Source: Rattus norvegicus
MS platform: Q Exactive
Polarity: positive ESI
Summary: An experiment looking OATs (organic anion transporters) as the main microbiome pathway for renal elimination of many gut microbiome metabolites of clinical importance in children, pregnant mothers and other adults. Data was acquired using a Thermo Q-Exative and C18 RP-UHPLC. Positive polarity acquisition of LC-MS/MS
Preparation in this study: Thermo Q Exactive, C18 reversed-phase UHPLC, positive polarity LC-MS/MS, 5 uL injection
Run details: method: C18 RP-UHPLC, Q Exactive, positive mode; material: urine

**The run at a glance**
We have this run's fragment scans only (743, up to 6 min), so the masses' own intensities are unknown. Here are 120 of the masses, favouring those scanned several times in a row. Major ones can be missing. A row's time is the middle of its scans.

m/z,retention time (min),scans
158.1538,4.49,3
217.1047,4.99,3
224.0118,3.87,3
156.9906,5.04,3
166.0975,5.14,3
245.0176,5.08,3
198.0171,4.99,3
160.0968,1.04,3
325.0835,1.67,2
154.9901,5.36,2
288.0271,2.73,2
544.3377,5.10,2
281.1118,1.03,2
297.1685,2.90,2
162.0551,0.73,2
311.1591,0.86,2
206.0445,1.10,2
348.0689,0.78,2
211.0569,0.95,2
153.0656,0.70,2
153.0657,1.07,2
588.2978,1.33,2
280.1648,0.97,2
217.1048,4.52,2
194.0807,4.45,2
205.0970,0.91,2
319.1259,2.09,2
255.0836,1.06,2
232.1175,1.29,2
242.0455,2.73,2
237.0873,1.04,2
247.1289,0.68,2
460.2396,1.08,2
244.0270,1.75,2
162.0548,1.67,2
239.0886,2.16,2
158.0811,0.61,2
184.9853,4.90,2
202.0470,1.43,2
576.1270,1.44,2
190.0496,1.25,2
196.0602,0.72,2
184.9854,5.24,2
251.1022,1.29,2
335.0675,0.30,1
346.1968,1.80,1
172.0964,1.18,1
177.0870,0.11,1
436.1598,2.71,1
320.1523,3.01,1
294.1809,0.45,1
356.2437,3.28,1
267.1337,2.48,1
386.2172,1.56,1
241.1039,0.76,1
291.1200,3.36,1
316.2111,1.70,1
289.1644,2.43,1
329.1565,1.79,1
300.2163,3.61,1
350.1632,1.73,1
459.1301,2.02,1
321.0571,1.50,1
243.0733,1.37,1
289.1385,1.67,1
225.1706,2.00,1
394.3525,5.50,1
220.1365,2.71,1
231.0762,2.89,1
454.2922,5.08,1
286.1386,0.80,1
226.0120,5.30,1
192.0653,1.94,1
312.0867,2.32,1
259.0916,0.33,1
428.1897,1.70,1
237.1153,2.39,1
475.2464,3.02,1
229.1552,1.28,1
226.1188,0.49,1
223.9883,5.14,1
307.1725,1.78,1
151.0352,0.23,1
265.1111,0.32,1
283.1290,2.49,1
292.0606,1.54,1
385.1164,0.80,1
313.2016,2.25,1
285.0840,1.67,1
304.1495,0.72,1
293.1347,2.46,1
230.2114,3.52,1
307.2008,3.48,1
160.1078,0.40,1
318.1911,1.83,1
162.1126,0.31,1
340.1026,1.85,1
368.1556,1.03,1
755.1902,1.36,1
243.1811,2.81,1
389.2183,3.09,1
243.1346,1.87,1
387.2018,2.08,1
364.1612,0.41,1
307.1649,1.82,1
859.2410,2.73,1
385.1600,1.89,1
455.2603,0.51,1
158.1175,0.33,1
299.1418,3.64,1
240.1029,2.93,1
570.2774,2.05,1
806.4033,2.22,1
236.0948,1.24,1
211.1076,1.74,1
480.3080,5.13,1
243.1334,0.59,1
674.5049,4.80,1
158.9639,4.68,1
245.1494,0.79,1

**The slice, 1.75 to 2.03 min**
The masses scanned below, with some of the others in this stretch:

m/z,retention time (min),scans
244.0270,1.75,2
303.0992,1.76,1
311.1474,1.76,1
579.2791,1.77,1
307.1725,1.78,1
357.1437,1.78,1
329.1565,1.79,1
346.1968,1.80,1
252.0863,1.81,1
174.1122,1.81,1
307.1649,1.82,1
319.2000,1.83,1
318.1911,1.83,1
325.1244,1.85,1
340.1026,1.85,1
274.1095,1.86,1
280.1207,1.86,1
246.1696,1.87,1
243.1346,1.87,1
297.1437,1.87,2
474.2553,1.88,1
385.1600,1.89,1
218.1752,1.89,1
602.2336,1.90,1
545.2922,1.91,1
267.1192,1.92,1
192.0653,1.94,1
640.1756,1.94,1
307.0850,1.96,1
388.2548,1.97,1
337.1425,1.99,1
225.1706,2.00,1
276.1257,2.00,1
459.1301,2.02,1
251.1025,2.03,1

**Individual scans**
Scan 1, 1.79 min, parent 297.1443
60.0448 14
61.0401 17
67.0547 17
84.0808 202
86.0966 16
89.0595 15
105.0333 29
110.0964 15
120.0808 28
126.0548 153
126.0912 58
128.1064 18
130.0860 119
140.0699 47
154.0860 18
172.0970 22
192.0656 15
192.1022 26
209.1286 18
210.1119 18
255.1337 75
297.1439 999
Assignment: C14H21N2O5+; most likely C14H20N2O5 as [M+H]+. No structure assigned.
Ranked candidates:
  7% CC(=O)NC(CCCCn1ccc(=O)c(O)c1C)C(=O)O as [M+H]+ (in silico)
  6% CC(=O)NC(CCCC[n+]1cc(O)cc(CO)c1)C(=O)O as [M]+
  5% CC(=O)NC(CCCCn1cc(O)c(=O)cc1C)C(=O)O as [M+H]+ (in silico)
  82% none of these
Assigned peaks:
  297.1439: precursor
  255.1337: C12H19N2O4+ loss of C2H2O
  210.1119: C11H16NO3+ loss of C3H5NO2
  209.1286: C11H17N2O2+ loss of C3H4O3
  192.1022: C11H14NO2+ loss of C3H7NO3
  192.0656: C10H10NO3+ loss of C4H11NO2
  172.0970: C8H14NO3+ loss of C6H7NO2
  154.0860: C8H12NO2+ loss of C6H9NO3
  140.0699: C7H10NO2+ loss of C7H11NO3
  130.0860: C6H12NO2+ loss of C8H9NO3
  128.1064: C7H14NO+ loss of C7H7NO4
  126.0912: C7H12NO+ loss of C7H9NO4
  126.0548: C6H8NO2+ loss of C8H13NO3
  120.0808: C8H10N+ loss of C6H11NO5
  110.0964: C7H12N+ loss of C7H9NO5
  105.0333: C7H5O+ loss of C7H16N2O4
  89.0595: C4H9O2+
  86.0966: C5H12N+
  84.0808: C5H10N+
  67.0547: C5H7+
  60.0448: C2H6NO+

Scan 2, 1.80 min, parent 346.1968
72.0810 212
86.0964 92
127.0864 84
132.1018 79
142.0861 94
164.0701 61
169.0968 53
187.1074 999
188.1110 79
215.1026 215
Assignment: Tentatively Asp-Val-Leu, CC(C)CC(NC(=O)C(NC(=O)C(N)CC(=O)O)C(C)C)C(=O)O or a related isomer (C15H27N3O6, [M+H]+). Likely class: Polypeptides.
Ranked candidates for C15H27N3O6 [M+H]+:
  29% Asp-Val-Leu, CC(C)CC(NC(=O)C(NC(=O)C(N)CC(=O)O)C(C)C)C(=O)O
  12% Asp-Val-Ile, CCC(C)C(NC(=O)C(NC(=O)C(N)CC(=O)O)C(C)C)C(=O)O
  59% none of these
Assigned peaks:
  215.1026: C9H15N2O4+ loss of C6H13NO2
  187.1074: C8H15N2O3+ loss of C7H13NO3
  169.0968: C8H13N2O2+ loss of C7H15NO4
  164.0701: C9H10NO2+
  142.0861: C7H12NO2+
  132.1018: C6H14NO2+
  127.0864: C6H11N2O+
  86.0964: C5H12N+
  72.0810: C4H10N+

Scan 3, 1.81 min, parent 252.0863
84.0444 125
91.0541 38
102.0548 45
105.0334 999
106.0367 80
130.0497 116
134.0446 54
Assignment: [M+H]+ of 2-(phenylcarbonylamino)pentanedioic acid (C12H13NO5); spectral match. c1cccc(C(=O)NC(CCC(=O)O)C(=O)O)c1. (Carboxylic acids and derivatives).
Assigned peaks:
  130.0497: C5H8NO3+ loss of C7H6O2
  105.0334: C7H5O+ benzoyl
  102.0548: C4H8NO2+ loss of C8H6O3
  84.0444: C4H6NO+ loss of C8H8O4

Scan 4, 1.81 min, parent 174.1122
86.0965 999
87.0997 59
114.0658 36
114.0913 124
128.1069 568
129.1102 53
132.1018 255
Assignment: [M+H]+, C8H15NO3, C(C(C)C)C(NC(C)=O)C(=O)O, N-acetyl-l-leucine [level 2] The isomer N-Acetyl-D-allo-isoleucine (CCC(C)C(NC(C)=O)C(=O)O) fits about as well.
Assigned peaks:
  132.1018: C6H14NO2+ loss of C2H2O
  128.1069: C7H14NO+ loss of CH2O2
  86.0965: C5H12N+ loss of C3H4O3

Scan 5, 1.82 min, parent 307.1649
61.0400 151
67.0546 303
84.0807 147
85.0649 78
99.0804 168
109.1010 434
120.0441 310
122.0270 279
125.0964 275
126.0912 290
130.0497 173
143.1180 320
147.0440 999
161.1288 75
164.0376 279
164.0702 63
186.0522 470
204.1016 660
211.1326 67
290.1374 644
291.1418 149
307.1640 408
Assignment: Best ion formula, uncertain: C16H23N2O4+.
Assigned peaks:
  307.1640: precursor
  290.1374: C16H20NO4+ loss of NH3
  211.1326: C12H19O3+ loss of C4H4N2O
  204.1016: C12H14NO2+ loss of C4H9NO2
  164.0702: C9H10NO2+ loss of C7H13NO2
  161.1288: C7H17N2O2+ loss of C9H6O2
  147.0440: C9H7O2+ loss of C7H16N2O2
  143.1180: C7H15N2O+ loss of C9H8O3
  130.0497: C5H8NO3+ loss of C11H15NO
  126.0912: C7H12NO+ loss of C9H11NO3
  125.0964: C8H13O+ loss of C8H10N2O3
  120.0441: C7H6NO+ loss of C9H17NO3
  109.1010: C8H13+ loss of C8H10N2O4
  99.0804: C6H11O+
  85.0649: C5H9O+
  84.0807: C5H10N+
  67.0546: C5H7+

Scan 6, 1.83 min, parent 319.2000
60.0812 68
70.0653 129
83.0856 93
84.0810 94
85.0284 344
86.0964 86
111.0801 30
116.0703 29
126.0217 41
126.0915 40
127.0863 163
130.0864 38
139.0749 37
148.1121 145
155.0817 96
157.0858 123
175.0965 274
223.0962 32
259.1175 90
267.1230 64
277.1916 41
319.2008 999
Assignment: Best ion formula, uncertain: C18H27N2O3+. This scan alone may not settle the call.
Assigned peaks:
  319.2008: precursor
  277.1916: C16H25N2O2+ loss of C2H2O
  157.0858: C8H13O3+ loss of C10H14N2
  155.0817: C7H11N2O2+ loss of C11H16O
  148.1121: C10H14N+ loss of C8H13NO3
  139.0749: C8H11O2+ loss of C10H16N2O
  130.0864: C6H12NO2+ loss of C12H15NO
  127.0863: C6H11N2O+ loss of C12H16O2
  126.0915: C7H12NO+ loss of C11H15NO2
  116.0703: C5H10NO2+
  111.0801: C7H11O+
  86.0964: C5H12N+
  85.0284: C4H5O2+
  84.0810: C5H10N+
  83.0856: C6H11+
  70.0653: C4H8N+
  60.0812: C3H10N+

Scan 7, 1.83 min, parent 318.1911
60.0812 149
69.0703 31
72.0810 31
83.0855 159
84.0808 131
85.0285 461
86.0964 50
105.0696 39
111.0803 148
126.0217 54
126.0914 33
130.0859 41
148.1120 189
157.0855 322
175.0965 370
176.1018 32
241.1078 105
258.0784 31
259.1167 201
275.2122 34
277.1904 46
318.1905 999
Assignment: [M+H]+ of CAR 8:1;O2, C15H27NO6 (rule-based lipid annotation).
Assigned peaks:
  318.1905: precursor
  259.1167: C12H19O6+ loss of C3H9N
  241.1078: C12H17O5+
  175.0965: C8H15O4+ loss of C7H13NO2
  157.0855: C8H13O3+ loss of C7H15NO3
  148.1120: C10H14N+
  130.0859: C6H12NO2+ loss of C9H16O4
  126.0914: C7H12NO+ loss of C8H16O5
  111.0803: C7H11O+
  105.0696: C8H9+
  86.0964: C5H12N+
  85.0285: C4H5O2+
  84.0808: C5H10N+
  83.0855: C6H11+
  72.0810: C4H10N+
  69.0703: C5H9+
  60.0812: C3H10N+

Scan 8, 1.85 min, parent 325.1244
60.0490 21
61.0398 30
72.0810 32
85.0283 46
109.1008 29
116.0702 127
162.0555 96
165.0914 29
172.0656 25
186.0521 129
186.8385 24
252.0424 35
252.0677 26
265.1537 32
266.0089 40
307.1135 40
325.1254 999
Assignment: Precursor loses H2O to 307.1135. Small ions: 165.0914 C10H13O2+, 116.0702 C5H10NO2+, 109.1008 C8H13+, 85.0283 C4H5O2+, 72.0810 C4H10N+. Formula: undetermined. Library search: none.

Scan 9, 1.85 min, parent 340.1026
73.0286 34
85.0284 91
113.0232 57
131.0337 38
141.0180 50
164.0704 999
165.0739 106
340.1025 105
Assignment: Ion formula C15H18NO8+; adduct and structure open. Likely class: Organooxygen compounds.
Assigned peaks:
  340.1025: precursor
  164.0704: C9H10NO2+ loss of C6H8O6
  141.0180: C6H5O4+ loss of C9H13NO4
  113.0232: C5H5O3+
  85.0284: C4H5O2+

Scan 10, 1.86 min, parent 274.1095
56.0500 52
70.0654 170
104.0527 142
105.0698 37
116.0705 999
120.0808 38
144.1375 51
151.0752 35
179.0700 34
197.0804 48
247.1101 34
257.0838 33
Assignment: Best ion formula, uncertain: C12H20NO4S+.
Assigned peaks:
  197.0804: C10H13O4+ loss of C2H7NS
  144.1375: C8H18NO+ loss of C4H2O3S
  116.0705: C5H10NO2+ loss of C7H10O2S
  104.0527: C4H10NS+ loss of C8H10O4
  70.0654: C4H8N+
  56.0500: C3H6N+

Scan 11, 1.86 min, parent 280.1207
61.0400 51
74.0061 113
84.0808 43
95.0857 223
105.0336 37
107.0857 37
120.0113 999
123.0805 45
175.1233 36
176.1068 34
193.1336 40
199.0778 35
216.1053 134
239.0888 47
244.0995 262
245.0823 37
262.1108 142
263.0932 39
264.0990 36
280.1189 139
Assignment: C11H22NO5S+; most likely C11H21NO5S as [M+H]+. No structure assigned. Likely class: Carboxylic acids and derivatives.
Ranked candidates for C11H21NO5S [M+H]+:
  15% CCCCCC(O)C(SCC(N)C(=O)O)C(=O)O (in silico)
  85% none of these
Assigned peaks:
  280.1189: precursor
  262.1108: C11H20NO4S+ loss of H2O
  244.0995: C11H18NO3S+ loss of 2 H2O
  216.1053: C10H18NO2S+ loss of CH2O2 + H2O
  123.0805: C8H11O+
  120.0113: C3H6NO2S+ loss of C8H16O3
  95.0857: C7H11+ loss of C4H11NO5S
  84.0808: C5H10N+ loss of C6H12O5S
  74.0061: C2H4NS+

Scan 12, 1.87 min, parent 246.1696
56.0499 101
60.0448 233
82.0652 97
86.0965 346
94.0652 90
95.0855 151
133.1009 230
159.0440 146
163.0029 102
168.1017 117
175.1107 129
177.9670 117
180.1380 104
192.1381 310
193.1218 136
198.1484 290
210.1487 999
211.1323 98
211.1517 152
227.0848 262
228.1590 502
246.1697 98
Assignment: Ion formula C12H24NO4+; adduct and structure open.
Assigned peaks:
  246.1697: precursor
  228.1590: C12H22NO3+ loss of H2O
  211.1323: C12H19O3+ loss of H2O + NH3
  210.1487: C12H20NO2+ loss of 2 H2O
  198.1484: C11H20NO2+ loss of CH4O2
  193.1218: C12H17O2+ loss of 2 H2O + NH3
  192.1381: C12H18NO+ loss of 3 H2O
  180.1380: C11H18NO+
  175.1107: C12H15O+
  168.1017: C9H14NO2+
  133.1009: C10H13+
  95.0855: C7H11+ loss of C5H13NO4
  94.0652: C6H8N+
  86.0965: C5H12N+ loss of C7H12O4
  82.0652: C5H8N+ loss of C7H16O4
  60.0448: C2H6NO+ loss of C10H18O3
  56.0499: C3H6N+ loss of C9H18O4

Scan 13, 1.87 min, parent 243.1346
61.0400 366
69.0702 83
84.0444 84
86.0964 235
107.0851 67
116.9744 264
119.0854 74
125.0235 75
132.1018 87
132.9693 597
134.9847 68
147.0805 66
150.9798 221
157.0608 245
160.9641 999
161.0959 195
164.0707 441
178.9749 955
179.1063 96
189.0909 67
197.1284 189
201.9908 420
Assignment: Precursor loses CH2O2 to 197.1284. Small ions: 157.0608 C6H9N2O3+, 132.1018 C6H14NO2+, 125.0235 C6H5O3+, 119.0854 C9H11+, 107.0851 C8H11+, 86.0964 C5H12N+, 84.0444 C4H6NO+, 69.0702 C5H9+. Formula: undetermined. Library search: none.

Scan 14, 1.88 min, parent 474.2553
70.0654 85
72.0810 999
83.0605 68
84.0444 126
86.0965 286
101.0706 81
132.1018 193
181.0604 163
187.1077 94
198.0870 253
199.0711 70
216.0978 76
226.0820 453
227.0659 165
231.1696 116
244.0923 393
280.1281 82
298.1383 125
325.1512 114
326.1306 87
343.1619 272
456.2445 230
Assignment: Tentatively Gln-Asp-Val-Leu, CC(C)CC(NC(=O)C(NC(=O)C(CC(=O)O)NC(=O)C(N)CCC(N)=O)C(C)C)C(=O)O or a related isomer (C20H35N5O8, [M+H]+).
Ranked candidates for C20H35N5O8 [M+H]+:
  21% Gln-Asp-Val-Leu, CC(C)CC(NC(=O)C(NC(=O)C(CC(=O)O)NC(=O)C(N)CCC(N)=O)C(C)C)C(=O)O
  5% CCC(C)C(NC(=O)C(NC(=O)C(CC(=O)O)NC(=O)C(N)CCC(N)=O)C(C)C)C(=O)O (in silico)
  74% none of these
Assigned peaks:
  456.2445: C20H34N5O7+ loss of H2O
  343.1619: C14H23N4O6+ loss of C6H13NO2
  326.1306: C9H20N5O8+ loss of C11H16
  325.1512: C14H21N4O5+ loss of C6H15NO3
  280.1281: C13H18N3O4+ loss of C7H18N2O4
  244.0923: C9H14N3O5+
  231.1696: C11H23N2O3+
  227.0659: C9H11N2O5+
  226.0820: C9H12N3O4+
  216.0978: C8H14N3O4+
  199.0711: C8H11N2O4+
  198.0870: C8H12N3O3+
  187.1077: C8H15N2O3+
  181.0604: C8H9N2O3+
  132.1018: C6H14NO2+
  101.0706: C4H9N2O+
  86.0965: C5H12N+
  84.0444: C4H6NO+
  83.0605: C4H7N2+
  72.0810: C4H10N+
  70.0654: C4H8N+

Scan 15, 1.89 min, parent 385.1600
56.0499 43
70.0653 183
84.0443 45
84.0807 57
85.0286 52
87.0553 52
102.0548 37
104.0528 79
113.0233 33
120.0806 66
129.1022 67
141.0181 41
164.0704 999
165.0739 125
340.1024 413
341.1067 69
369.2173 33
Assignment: Best ion formula, uncertain: C17H25N2O8+.
Assigned peaks:
  340.1024: C15H18NO8+ loss of C2H7N
  164.0704: C9H10NO2+
  141.0181: C6H5O4+
  129.1022: C6H13N2O+
  120.0806: C8H10N+
  87.0553: C3H7N2O+
  85.0286: C4H5O2+
  84.0807: C5H10N+
  84.0443: C4H6NO+
  70.0653: C4H8N+
  56.0499: C3H6N+

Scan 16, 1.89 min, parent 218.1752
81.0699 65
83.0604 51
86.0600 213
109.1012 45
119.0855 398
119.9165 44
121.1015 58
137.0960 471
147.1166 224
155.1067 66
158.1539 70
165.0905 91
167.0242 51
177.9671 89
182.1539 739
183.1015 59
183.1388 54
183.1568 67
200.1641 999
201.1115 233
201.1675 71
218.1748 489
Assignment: C11H24NO3+; most likely C11H23NO3 as [M+H]+. No structure assigned.
Assigned peaks:
  218.1748: precursor
  200.1641: C11H22NO2+ loss of H2O
  182.1539: C11H20NO+ loss of 2 H2O
  158.1539: C9H20NO+ loss of C2H4O2
  155.1067: C9H15O2+
  147.1166: C11H15+
  137.0960: C9H13O+
  121.1015: C9H13+
  119.0855: C9H11+
  109.1012: C8H13+
  86.0600: C4H8NO+ loss of C7H16O2
  81.0699: C6H9+

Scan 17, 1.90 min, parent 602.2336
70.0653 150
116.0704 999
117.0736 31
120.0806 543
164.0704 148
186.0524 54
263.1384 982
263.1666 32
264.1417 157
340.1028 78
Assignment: Best ion formula, uncertain: C29H36N3O11+.
Assigned peaks:
  340.1028: C15H18NO8+
  263.1384: C14H19N2O3+
  164.0704: C9H10NO2+
  120.0806: C8H10N+
  116.0704: C5H10NO2+
  70.0653: C4H8N+

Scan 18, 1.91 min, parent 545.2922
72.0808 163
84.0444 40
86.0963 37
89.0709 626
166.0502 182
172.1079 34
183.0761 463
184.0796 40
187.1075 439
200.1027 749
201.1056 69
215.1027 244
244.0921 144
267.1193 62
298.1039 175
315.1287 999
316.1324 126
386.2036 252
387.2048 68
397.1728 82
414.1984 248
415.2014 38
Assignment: Small ions: 89.0709 C3H9N2O+, 72.0808 C4H10N+. Formula candidates: C23H41N6O9+ 0.26. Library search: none.

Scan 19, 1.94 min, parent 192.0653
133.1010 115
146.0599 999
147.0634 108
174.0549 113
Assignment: Tentatively 5-hydroxyindole-3-acetic acid, O=C(O)Cc1c[nH]c2ccc(O)cc12 (C10H9NO3, [M+H]+). Likely class: Indoles and derivatives.
Ranked candidates for C10H9NO3 [M+H]+:
  56% 5-hydroxyindole-3-acetic acid, O=C(O)Cc1c[nH]c2ccc(O)cc12
  7% (2-oxo-2,3-dihydro-1H-indol-3-yl)acetic acid, O=C(O)CC1C(O)=Nc2ccccc21
  37% none of these
Assigned peaks:
  174.0549: C10H8NO2+ loss of H2O
  146.0599: C9H8NO+ loss of CH2O2

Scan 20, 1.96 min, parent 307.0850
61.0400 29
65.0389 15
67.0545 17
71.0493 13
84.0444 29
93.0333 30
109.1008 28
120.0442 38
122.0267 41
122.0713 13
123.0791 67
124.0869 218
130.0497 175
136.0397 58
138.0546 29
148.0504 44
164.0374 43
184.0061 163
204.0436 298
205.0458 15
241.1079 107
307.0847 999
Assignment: Tentatively Cc1cc(C)nc(NS(=O)(=O)c2ccc(NC=O)cc2)n1 (C13H14N4O3S, [M+H]+). Likely class: Benzene and substituted derivatives.
Ranked candidates for C13H14N4O3S [M+H]+:
  70% Cc1cc(C)nc(NS(=O)(=O)c2ccc(NC=O)cc2)n1
  30% none of these
Assigned peaks:
  307.0847: precursor
  241.1079: C13H13N4O+ loss of H2O2S
  204.0436: C6H10N3O3S+ loss of C7H5N
  184.0061: C7H6NO3S+ loss of C6H9N3
  164.0374: C5H10NO3S+ loss of C8H5N3
  148.0504: C7H6N3O+ loss of C6H9NO2S
  138.0546: C7H8NO2+ loss of C6H7N3OS
  136.0397: C7H6NO2+ loss of C6H9N3OS
  130.0497: C5H8NO3+ loss of C8H7N3S
  124.0869: C6H10N3+ loss of C7H5NO3S
  123.0791: C6H9N3+•
  122.0713: C6H8N3+ loss of C7H7NO3S
  122.0267: C3H8NO2S+ loss of C10H7N3O
  120.0442: C7H6NO+ loss of C6H9N3O2S
  93.0333: C6H5O+
  84.0444: C4H6NO+
  71.0493: C4H7O+
  67.0545: C5H7+
  65.0389: C5H5+

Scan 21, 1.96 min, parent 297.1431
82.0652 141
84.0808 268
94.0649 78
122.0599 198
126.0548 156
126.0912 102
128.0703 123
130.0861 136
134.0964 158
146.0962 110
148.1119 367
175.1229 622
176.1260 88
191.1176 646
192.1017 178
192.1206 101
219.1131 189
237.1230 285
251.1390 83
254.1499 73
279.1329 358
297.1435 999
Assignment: C14H21N2O5+; most likely C14H20N2O5 as [M+H]+. No structure assigned.
Ranked candidates for C14H20N2O5 [M+H]+:
  7% CC(=O)NC(CCCCn1c(C=O)ccc1CO)C(=O)O (in silico)
  3% CC(=O)OCc1ccc(C=O)n1CCCCC(N)C(=O)O (in silico)
  90% none of these
Assigned peaks:
  297.1435: precursor
  279.1329: C14H19N2O4+ loss of H2O
  251.1390: C13H19N2O3+ loss of CH2O2
  237.1230: C12H17N2O3+ loss of C2H4O2
  219.1131: C12H15N2O2+ loss of C2H6O3
  192.1017: C11H14NO2+ loss of C3H7NO3
  191.1176: C11H15N2O+ loss of C3H6O4
  175.1229: C11H15N2+ loss of C3H6O5
  148.1119: C10H14N+ loss of C4H7NO5
  146.0962: C10H12N+ loss of C4H9NO5
  134.0964: C9H12N+ loss of C5H9NO5
  130.0861: C6H12NO2+ loss of C8H9NO3
  128.0703: C6H10NO2+ loss of C8H11NO3
  126.0912: C7H12NO+ loss of C7H9NO4
  126.0548: C6H8NO2+ loss of C8H13NO3
  122.0599: C7H8NO+ loss of C7H13NO4
  94.0649: C6H8N+
  84.0808: C5H10N+
  82.0652: C5H8N+

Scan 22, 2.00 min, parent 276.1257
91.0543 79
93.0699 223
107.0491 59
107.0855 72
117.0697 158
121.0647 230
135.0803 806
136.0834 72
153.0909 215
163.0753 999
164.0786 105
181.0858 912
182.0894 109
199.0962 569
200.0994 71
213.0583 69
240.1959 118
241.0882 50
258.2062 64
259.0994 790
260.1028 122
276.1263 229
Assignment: C12H22NO4S+; most likely C12H18O4S as [M+NH4]+. No structure assigned.
Assigned peaks:
  276.1263: precursor
  259.0994: C12H19O4S+ loss of NH3
  241.0882: C12H17O3S+ loss of H2O + NH3
  213.0583: C10H13O3S+
  199.0962: C10H15O4+ loss of C2H7NS
  181.0858: C10H13O3+
  163.0753: C10H11O2+
  153.0909: C9H13O2+ loss of C3H9NO2S
  135.0803: C9H11O+
  121.0647: C8H9O+
  117.0697: C9H9+
  107.0855: C8H11+ loss of C4H11NO4S
  107.0491: C7H7O+
  93.0699: C7H9+ loss of C5H13NO4S
  91.0543: C7H7+

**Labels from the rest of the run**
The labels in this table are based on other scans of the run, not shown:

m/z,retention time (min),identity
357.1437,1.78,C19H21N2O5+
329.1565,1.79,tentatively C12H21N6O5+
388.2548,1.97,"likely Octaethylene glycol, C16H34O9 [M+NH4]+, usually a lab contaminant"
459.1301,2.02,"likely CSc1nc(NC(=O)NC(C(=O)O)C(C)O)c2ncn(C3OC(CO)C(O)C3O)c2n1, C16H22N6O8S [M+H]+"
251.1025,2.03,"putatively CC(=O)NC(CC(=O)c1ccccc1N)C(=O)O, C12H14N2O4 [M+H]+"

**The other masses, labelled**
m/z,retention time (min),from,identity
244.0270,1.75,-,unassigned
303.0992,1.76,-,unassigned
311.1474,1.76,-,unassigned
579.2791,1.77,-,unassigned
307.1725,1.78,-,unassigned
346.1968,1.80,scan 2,"tentatively Asp-Val-Leu or an isomer, C15H27N3O6 [M+H]+"
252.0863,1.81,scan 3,"putatively 2-(phenylcarbonylamino)pentanedioic acid, C12H13NO5 [M+H]+"
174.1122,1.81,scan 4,"putatively N-acetyl-l-leucine or an isomer, C8H15NO3 [M+H]+"
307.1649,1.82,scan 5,tentatively C16H23N2O4+
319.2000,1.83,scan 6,tentatively C18H27N2O3+
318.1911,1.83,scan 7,"CAR 8:1;O2, C15H27NO6 [M+H]+"
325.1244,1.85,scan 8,unassigned
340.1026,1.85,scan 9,C15H18NO8+
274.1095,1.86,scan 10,tentatively C12H20NO4S+
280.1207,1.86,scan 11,probably C11H21NO5S [M+H]+
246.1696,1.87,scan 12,C12H24NO4+
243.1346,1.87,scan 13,unassigned
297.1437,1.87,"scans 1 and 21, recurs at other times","probably C14H20N2O5 [M+H]+ (perhaps background, or a peak's tail)"
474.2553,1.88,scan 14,"tentatively Gln-Asp-Val-Leu or an isomer, C20H35N5O8 [M+H]+"
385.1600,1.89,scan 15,tentatively C17H25N2O8+
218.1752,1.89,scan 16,probably C11H23NO3 [M+H]+
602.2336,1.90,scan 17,tentatively C29H36N3O11+
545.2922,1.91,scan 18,unassigned
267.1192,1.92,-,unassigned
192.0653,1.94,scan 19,"tentatively 5-hydroxyindole-3-acetic acid, C10H9NO3 [M+H]+"
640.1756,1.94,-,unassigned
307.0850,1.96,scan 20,"tentatively Cc1cc(C)nc(NS(=O)(=O)c2ccc(NC=O)cc2)n1, C13H14N4O3S [M+H]+"
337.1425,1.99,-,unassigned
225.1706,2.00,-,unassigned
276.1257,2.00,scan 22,probably C12H18O4S [M+NH4]+